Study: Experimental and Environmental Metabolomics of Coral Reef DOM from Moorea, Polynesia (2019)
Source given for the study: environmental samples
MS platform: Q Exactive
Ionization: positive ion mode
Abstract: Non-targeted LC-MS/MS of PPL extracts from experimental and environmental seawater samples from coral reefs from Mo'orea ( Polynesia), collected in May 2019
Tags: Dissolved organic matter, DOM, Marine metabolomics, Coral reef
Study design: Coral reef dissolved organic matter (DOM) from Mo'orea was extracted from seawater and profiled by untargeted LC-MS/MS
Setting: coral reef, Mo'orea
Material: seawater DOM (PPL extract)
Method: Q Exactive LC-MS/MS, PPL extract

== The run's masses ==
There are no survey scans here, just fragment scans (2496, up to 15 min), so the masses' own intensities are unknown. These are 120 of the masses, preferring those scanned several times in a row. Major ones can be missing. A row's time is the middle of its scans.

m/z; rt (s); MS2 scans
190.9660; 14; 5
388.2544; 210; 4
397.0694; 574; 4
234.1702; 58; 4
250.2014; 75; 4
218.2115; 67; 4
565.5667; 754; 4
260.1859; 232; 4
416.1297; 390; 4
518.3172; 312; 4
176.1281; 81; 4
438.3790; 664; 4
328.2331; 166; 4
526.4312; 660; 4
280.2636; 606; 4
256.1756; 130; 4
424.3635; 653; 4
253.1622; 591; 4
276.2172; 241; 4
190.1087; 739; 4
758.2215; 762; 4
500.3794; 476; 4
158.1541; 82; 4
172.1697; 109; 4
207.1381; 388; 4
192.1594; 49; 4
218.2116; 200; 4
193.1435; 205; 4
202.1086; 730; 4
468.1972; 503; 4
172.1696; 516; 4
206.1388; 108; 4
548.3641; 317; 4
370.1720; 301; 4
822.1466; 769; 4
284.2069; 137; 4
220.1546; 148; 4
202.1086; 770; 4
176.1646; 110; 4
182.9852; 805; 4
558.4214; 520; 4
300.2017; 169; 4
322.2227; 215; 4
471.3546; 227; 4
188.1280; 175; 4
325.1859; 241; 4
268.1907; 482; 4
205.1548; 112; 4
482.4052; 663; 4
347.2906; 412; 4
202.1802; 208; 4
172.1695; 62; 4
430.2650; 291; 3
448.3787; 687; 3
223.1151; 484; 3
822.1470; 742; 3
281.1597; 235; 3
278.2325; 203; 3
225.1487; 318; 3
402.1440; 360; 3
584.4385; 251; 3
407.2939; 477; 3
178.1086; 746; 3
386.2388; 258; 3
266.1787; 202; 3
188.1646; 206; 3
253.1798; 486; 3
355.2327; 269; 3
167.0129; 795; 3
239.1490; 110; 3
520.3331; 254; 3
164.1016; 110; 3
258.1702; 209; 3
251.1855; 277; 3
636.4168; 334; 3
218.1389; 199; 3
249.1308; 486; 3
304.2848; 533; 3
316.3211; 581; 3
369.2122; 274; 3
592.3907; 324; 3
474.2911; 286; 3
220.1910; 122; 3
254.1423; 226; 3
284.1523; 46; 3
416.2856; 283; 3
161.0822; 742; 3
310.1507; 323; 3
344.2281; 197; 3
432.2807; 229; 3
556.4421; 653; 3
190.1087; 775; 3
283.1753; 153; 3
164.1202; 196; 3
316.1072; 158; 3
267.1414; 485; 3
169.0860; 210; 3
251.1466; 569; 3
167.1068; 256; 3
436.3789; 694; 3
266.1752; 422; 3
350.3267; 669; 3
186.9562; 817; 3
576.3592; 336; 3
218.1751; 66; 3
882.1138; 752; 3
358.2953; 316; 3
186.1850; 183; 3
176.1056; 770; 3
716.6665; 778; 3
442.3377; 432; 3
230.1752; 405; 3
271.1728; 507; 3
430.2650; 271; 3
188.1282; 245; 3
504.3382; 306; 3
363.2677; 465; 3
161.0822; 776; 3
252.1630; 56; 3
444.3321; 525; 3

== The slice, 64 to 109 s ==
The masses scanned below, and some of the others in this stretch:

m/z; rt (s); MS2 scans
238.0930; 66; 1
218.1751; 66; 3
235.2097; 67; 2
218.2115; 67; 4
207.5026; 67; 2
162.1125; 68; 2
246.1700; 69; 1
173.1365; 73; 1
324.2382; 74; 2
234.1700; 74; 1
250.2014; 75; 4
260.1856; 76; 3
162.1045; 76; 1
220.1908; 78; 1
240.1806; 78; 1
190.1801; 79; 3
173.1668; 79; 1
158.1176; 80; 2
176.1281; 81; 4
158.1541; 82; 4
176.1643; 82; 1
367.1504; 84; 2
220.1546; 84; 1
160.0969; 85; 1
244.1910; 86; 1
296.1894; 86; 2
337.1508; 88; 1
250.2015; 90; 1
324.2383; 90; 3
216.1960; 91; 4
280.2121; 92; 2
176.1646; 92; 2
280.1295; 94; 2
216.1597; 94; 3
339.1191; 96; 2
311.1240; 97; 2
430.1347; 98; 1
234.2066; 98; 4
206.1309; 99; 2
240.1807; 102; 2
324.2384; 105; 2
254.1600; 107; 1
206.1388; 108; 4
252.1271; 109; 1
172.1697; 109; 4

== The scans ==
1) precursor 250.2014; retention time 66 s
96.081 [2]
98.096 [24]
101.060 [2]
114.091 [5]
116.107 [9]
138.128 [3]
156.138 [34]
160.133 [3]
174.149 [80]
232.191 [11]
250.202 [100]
Ion formula C12H28NO4+; adduct and structure open. Confidence 1.00. Class: Organooxygen compounds.
Peak formulas, by exact mass:
  98.096 = C6H12N+
  114.091 = C6H12NO+
  116.107 = C6H14NO+
  156.138 = C9H18NO+
  174.149 = C9H20NO2+ (C3H8O2 lost)
  232.191 = C12H26NO3+ (H2O lost)
  250.202 = precursor

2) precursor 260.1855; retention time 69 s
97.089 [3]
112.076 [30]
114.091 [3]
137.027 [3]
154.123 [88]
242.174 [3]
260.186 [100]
Ion formula C13H26NO4+; adduct and structure open. Confidence 0.98.
Peak formulas, by exact mass:
  112.076 = C6H10NO+
  154.123 = C9H16NO+
  260.186 = precursor

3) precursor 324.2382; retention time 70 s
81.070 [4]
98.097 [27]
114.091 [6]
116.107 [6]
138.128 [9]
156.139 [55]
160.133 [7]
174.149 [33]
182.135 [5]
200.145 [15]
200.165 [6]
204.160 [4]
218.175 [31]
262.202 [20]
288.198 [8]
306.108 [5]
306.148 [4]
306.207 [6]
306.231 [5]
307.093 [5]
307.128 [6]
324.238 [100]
Ion C15H34NO6+, likely [M+H]+ of C15H33NO6; structure open. Confidence 0.87.
Peak formulas, by exact mass:
  81.070 = C6H9+
  98.097 = C6H12N+
  114.091 = C6H12NO+
  116.107 = C6H14NO+
  138.128 = C9H16N+
  156.139 = C9H18NO+
  160.133 = C8H18NO2+
  174.149 = C9H20NO2+
  204.160 = C10H22NO3+
  218.175 = C11H24NO3+
  262.202 = C13H28NO4+ (C2H6O2 lost)
  324.238 = precursor

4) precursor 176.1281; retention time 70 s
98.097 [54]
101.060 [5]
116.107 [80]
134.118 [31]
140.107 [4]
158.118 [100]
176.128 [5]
Ion C8H18NO3+, likely [M+H]+ of C8H17NO3; structure open. Confidence 0.99.
Peak formulas, by exact mass:
  98.097 = C6H12N+ (C2H6O3 lost)
  101.060 = C5H9O2+ (C3H9NO lost)
  116.107 = C6H14NO+ (C2H4O2 lost)
  134.118 = C6H16NO2+ (C2H2O lost)
  140.107 = C8H14NO+ (2 H2O lost)
  158.118 = C8H16NO2+ (H2O lost)
  176.128 = precursor
Chance of each structure for C8H17NO3 [M+H]+:
  N,N-bis(2-hydroxypropyl)acetamide, CC(=O)N(CC(C)O)CC(C)O (12%)
  none of these (88%)

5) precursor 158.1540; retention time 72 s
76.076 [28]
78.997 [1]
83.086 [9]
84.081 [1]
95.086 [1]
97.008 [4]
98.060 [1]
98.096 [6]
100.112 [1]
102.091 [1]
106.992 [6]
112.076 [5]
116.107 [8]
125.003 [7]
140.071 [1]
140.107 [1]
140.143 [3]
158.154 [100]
Ion C9H20NO+, likely [M+H]+ of C9H19NO; structure open. Confidence 0.92.
Peak formulas, by exact mass:
  76.076 = C3H10NO+ (C6H10 lost)
  83.086 = C6H11+ (C3H9NO lost)
  84.081 = C5H10N+ (C4H10O lost)
  98.096 = C6H12N+ (C3H8O lost)
  102.091 = C5H12NO+ (C4H8 lost)
  116.107 = C6H14NO+ (C3H6 lost)
  140.143 = C9H18N+ (H2O lost)
  158.154 = precursor

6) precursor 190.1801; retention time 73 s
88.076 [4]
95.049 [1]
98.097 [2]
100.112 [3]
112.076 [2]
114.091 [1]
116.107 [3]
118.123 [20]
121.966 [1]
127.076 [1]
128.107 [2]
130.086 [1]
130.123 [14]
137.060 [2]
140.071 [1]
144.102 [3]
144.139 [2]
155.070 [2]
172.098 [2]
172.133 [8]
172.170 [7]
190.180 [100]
Ion C10H24NO2+, likely [M+H]+ of C10H23NO2; structure open. Confidence 0.90.
Peak formulas, by exact mass:
  88.076 = C4H10NO+
  98.097 = C6H12N+
  100.112 = C6H14N+ (C4H10O2 lost)
  116.107 = C6H14NO+ (C4H10O lost)
  118.123 = C6H16NO+ (C4H8O lost)
  128.107 = C7H14NO+
  130.123 = C7H16NO+ (C3H8O lost)
  144.139 = C8H18NO+ (C2H6O lost)
  172.170 = C10H22NO+ (H2O lost)
  190.180 = precursor

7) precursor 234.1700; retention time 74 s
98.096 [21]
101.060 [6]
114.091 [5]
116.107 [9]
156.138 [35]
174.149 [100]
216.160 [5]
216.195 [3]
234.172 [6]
Ion C11H24NO4+, likely [M+H]+ of C11H23NO4; structure open. Confidence 0.97. Class: Carboxylic acids and derivatives.
Peak formulas, by exact mass:
  98.096 = C6H12N+
  101.060 = C5H9O2+
  114.091 = C6H12NO+
  116.107 = C6H14NO+
  156.138 = C9H18NO+ (C2H6O3 lost)
  174.149 = C9H20NO2+ (C2H4O2 lost)
  216.160 = C11H22NO3+ (H2O lost)
  234.172 = precursor
Chance of each structure for C11H23NO4 [M+H]+:
  CC(=O)OC(C)CN(CC(C)O)CC(C)O (in silico) (12%)
  none of these (88%)

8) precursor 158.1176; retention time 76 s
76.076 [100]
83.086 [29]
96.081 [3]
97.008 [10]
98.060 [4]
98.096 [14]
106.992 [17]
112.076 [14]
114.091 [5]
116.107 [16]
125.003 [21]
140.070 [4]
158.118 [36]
Ion formula C8H16NO2+; adduct and structure open. Confidence 0.99.
Peak formulas, by exact mass:
  76.076 = C3H10NO+ (C5H6O lost)
  83.086 = C6H11+ (C2H5NO2 lost)
  98.096 = C6H12N+ (C2H4O2 lost)
  112.076 = C6H10NO+ (C2H6O lost)
  114.091 = C6H12NO+ (C2H4O lost)
  116.107 = C6H14NO+ (C2H2O lost)
  158.118 = precursor

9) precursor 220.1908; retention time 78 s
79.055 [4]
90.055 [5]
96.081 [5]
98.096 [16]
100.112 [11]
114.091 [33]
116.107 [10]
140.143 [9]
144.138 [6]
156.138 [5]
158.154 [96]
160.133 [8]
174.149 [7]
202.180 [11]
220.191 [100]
Ion formula C11H26NO3+; adduct and structure open. Confidence 0.98.
Peak formulas, by exact mass:
  90.055 = C3H8NO2+
  96.081 = C6H10N+
  98.096 = C6H12N+
  100.112 = C6H14N+
  114.091 = C6H12NO+
  116.107 = C6H14NO+
  140.143 = C9H18N+
  144.138 = C8H18NO+ (C3H8O2 lost)
  156.138 = C9H18NO+
  158.154 = C9H20NO+ (C2H6O2 lost)
  160.133 = C8H18NO2+ (C3H8O lost)
  174.149 = C9H20NO2+ (C2H6O lost)
  202.180 = C11H24NO2+ (H2O lost)
  220.191 = precursor

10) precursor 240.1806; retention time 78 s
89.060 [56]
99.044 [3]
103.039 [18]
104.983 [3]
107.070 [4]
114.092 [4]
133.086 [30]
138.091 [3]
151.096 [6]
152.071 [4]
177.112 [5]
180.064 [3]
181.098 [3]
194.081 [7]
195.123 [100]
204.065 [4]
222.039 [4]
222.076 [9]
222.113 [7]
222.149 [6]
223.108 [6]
Ion C10H26NO5+, likely [M+NH4]+ of C10H22O5; structure open. Confidence 0.91. Class: Organooxygen compounds.
Peak formulas, by exact mass:
  89.060 = C4H9O2+
  103.039 = C4H7O3+
  107.070 = C4H11O3+
  151.096 = C6H15O4+ (C4H11NO lost)
  177.112 = C8H17O4+
  195.123 = C8H19O5+ (C2H7N lost)
Chance of each structure for C10H22O5 [M+NH4]+:
  3,6,9,12-Tetraoxatetradecan-1-ol, CCOCCOCCOCCOCCO (43%)
  none of these (57%)

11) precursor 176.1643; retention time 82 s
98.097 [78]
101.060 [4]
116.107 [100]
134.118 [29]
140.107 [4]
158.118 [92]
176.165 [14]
Ion C9H22NO2+, likely [M+H]+ of C9H21NO2; structure open. Confidence 0.93.
Peak formulas, by exact mass:
  98.097 = C6H12N+
  116.107 = C6H14NO+ (C3H8O lost)
  134.118 = C6H16NO2+ (C3H6 lost)
  176.165 = precursor

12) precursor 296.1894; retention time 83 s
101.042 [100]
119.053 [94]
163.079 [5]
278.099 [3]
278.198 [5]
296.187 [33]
Tentative formulas, best first: C13H30NO4S+ 0.40.

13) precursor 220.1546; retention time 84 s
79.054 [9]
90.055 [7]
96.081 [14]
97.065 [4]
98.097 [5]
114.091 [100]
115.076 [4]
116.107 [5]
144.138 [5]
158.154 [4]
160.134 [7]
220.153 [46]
Ion formula C10H22NO4+; adduct and structure open. Confidence 1.00.
Peak formulas, by exact mass:
  79.054 = C6H7+
  90.055 = C3H8NO2+
  96.081 = C6H10N+
  97.065 = C6H9O+
  98.097 = C6H12N+
  114.091 = C6H12NO+
  116.107 = C6H14NO+
  144.138 = C8H18NO+ (C2H4O3 lost)
  158.154 = C9H20NO+ (CH2O3 lost)
  160.134 = C8H18NO2+ (C2H4O2 lost)
  220.153 = precursor

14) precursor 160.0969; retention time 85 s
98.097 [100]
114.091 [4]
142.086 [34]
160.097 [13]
Ion C7H14NO3+, likely [M+H]+ of C7H13NO3; structure open. Confidence 0.93.
Peak formulas, by exact mass:
  98.097 = C6H12N+ (CH2O3 lost)
  114.091 = C6H12NO+ (CH2O2 lost)
  142.086 = C7H12NO2+ (H2O lost)
  160.097 = precursor
Chance of each structure for C7H13NO3 [M+H]+:
  7-amino-3-oxoheptanoic acid, NCCCCC(=O)CC(=O)O (10%)
  none of these (90%)

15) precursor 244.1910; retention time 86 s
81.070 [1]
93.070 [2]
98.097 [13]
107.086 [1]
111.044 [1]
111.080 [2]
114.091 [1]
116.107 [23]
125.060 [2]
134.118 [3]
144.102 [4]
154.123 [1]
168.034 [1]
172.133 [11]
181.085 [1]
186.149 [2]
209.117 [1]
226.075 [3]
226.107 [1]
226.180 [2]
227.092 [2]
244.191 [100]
Ion formula C13H26NO3+; adduct and structure open. Confidence 1.00.
Peak formulas, by exact mass:
  81.070 = C6H9+
  93.070 = C7H9+
  98.097 = C6H12N+
  111.080 = C7H11O+
  114.091 = C6H12NO+
  116.107 = C6H14NO+
  125.060 = C7H9O2+
  134.118 = C6H16NO2+
  144.102 = C7H14NO2+
  172.133 = C9H18NO2+ (C4H8O lost)
  186.149 = C10H20NO2+ (C3H6O lost)
  226.180 = C13H24NO2+ (H2O lost)
  244.191 = precursor

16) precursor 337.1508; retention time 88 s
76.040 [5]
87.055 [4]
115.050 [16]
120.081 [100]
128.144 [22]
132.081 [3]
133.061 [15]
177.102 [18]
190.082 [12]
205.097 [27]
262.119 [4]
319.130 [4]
Ion C15H21N4O5+, likely [M+H]+ of C15H20N4O5; structure open. Confidence 0.99. Class: Polypeptides.
Peak formulas, by exact mass:
  76.040 = C2H6NO2+
  87.055 = C3H7N2O+
  115.050 = C4H7N2O2+
  120.081 = C8H10N+
  133.061 = C4H9N2O3+
  177.102 = C10H13N2O+
  190.082 = C6H12N3O4+
  205.097 = C11H13N2O2+
  262.119 = C13H16N3O3+ (C2H5NO2 lost)
Chance of each structure for C15H20N4O5 [M+H]+:
  NC(Cc1ccccc1)C(=O)NCC(=O)NCC(=O)NCC(=O)O (in silico) (21%)
  none of these (79%)

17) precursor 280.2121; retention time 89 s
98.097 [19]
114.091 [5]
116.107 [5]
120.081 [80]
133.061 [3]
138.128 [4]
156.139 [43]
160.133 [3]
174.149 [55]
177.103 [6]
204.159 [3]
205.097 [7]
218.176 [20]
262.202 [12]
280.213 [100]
Ion C13H30NO5+, likely [M+H]+ of C13H29NO5; structure open. Confidence 0.94.
Peak formulas, by exact mass:
  98.097 = C6H12N+
  114.091 = C6H12NO+
  116.107 = C6H14NO+
  120.081 = C8H10N+
  138.128 = C9H16N+
  160.133 = C8H18NO2+
  174.149 = C9H20NO2+
  218.176 = C11H24NO3+ (C2H6O2 lost)
  262.202 = C13H28NO4+ (H2O lost)
  280.213 = precursor

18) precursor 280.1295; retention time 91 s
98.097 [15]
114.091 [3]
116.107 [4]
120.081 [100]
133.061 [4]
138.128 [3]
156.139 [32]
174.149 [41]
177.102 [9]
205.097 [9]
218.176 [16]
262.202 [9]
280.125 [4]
Ion C13H18N3O4+, likely [M+H]+ of C13H17N3O4; structure open. Confidence 0.99.
Peak formulas, by exact mass:
  98.097 = C6H12N+
  116.107 = C6H14NO+
  120.081 = C8H10N+
  177.102 = C10H13N2O+
  205.097 = C11H13N2O2+ (C2H5NO2 lost)
Chance of each structure for C13H17N3O4 [M+H]+:
  Phe-Gly-Gly, NC(Cc1ccccc1)C(=O)NCC(=O)NCC(=O)O (29%)
  Gly-Phe-Gly, NCC(=O)NC(Cc1ccccc1)C(=O)NCC(=O)O (4%)
  Gly-Gly-Phe, NCC(=O)NCC(=O)NC(Cc1ccccc1)C(=O)O (3%)
  none of these (64%)

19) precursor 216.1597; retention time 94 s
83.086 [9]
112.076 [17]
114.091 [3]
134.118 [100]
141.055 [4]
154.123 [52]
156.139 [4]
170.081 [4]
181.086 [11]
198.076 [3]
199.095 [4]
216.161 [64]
Ion formula C11H22NO3+; adduct and structure open. Confidence 0.91.
Peak formulas, by exact mass:
  83.086 = C6H11+
  112.076 = C6H10NO+
  134.118 = C6H16NO2+ (C5H6O lost)
  154.123 = C9H16NO+ (C2H6O2 lost)
  216.161 = precursor

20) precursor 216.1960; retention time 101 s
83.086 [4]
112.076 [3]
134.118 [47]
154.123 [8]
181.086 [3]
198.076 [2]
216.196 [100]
Ion C12H26NO2+, likely [M+H]+ of C12H25NO2; structure open. Confidence 0.94.
Peak formulas, by exact mass:
  83.086 = C6H11+
  112.076 = C6H10NO+
  134.118 = C6H16NO2+ (C6H10 lost)
  154.123 = C9H16NO+
  216.196 = precursor

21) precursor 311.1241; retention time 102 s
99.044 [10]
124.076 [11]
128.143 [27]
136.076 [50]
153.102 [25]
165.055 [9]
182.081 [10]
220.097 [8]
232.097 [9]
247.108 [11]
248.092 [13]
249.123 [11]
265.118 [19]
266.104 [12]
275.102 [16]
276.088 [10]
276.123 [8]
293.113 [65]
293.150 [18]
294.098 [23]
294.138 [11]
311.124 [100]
Ion C14H19N2O6+, likely [M+H]+ of C14H18N2O6; structure open. Confidence 0.71.
Peak formulas, by exact mass:
  99.044 = C5H7O2+
  124.076 = C7H10NO+
  136.076 = C8H10NO+
  153.102 = C8H13N2O+
  165.055 = C9H9O3+
  182.081 = C9H12NO3+
  220.097 = C12H14NO3+ (C2H5NO3 lost)
  232.097 = C13H14NO3+ (CH5NO3 lost)
  247.108 = C13H15N2O3+ (CH2O2 + H2O lost)
  248.092 = C13H14NO4+ (CH5NO2 lost)
  249.123 = C13H17N2O3+ (CH2O3 lost)
  265.118 = C13H17N2O4+ (CH2O2 lost)
  276.088 = C14H14NO5+ (H2O + NH3 lost)
  293.113 = C14H17N2O5+ (H2O lost)
  294.098 = C14H16NO6+ (NH3 lost)
  311.124 = precursor

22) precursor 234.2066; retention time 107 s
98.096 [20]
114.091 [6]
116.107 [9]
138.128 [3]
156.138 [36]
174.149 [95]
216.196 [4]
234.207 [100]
Ion formula C12H28NO3+; adduct and structure open. Confidence 1.00. Class: Organooxygen compounds.
Peak formulas, by exact mass:
  98.096 = C6H12N+
  114.091 = C6H12NO+
  116.107 = C6H14NO+
  156.138 = C9H18NO+
  174.149 = C9H20NO2+ (C3H8O lost)
  234.207 = precursor

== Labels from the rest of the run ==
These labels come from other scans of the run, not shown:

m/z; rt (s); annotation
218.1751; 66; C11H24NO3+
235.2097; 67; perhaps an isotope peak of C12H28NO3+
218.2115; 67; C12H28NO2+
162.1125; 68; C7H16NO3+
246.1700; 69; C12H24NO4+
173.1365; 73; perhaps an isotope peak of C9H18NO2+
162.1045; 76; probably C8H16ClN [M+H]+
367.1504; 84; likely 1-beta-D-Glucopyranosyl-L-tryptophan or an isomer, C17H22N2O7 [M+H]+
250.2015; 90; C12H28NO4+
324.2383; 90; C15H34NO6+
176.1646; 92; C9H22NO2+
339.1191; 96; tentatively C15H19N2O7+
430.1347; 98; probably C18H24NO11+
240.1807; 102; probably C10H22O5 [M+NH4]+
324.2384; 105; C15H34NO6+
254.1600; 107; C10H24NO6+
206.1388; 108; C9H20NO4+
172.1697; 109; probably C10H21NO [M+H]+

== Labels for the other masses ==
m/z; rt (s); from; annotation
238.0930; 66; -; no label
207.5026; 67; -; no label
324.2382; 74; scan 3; probably C15H33NO6 [M+H]+
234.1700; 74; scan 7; probably C11H23NO4 [M+H]+
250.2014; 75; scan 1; C12H28NO4+
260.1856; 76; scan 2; C13H26NO4+
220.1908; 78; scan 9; C11H26NO3+
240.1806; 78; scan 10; probably C10H22O5 [M+NH4]+
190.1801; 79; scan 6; probably C10H23NO2 [M+H]+
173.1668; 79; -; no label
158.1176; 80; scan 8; C8H16NO2+
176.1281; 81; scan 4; probably C8H17NO3 [M+H]+
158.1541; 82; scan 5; probably C9H19NO [M+H]+
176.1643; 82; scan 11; probably C9H21NO2 [M+H]+
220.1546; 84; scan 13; C10H22NO4+
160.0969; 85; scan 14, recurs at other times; probably C7H13NO3 [M+H]+ (perhaps background, or a peak's tail)
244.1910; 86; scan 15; C13H26NO3+
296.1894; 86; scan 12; no label
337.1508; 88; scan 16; probably C15H20N4O5 [M+H]+
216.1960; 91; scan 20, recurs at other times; probably C12H25NO2 [M+H]+ (perhaps background, or a peak's tail)
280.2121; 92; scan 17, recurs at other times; probably C13H29NO5 [M+H]+ (perhaps background, or a peak's tail)
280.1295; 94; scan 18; probably C13H17N3O4 [M+H]+
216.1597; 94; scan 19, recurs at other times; C11H22NO3+ (perhaps background, or a peak's tail)
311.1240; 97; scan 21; probably C14H18N2O6 [M+H]+
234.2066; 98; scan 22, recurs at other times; C12H28NO3+ (perhaps background, or a peak's tail)
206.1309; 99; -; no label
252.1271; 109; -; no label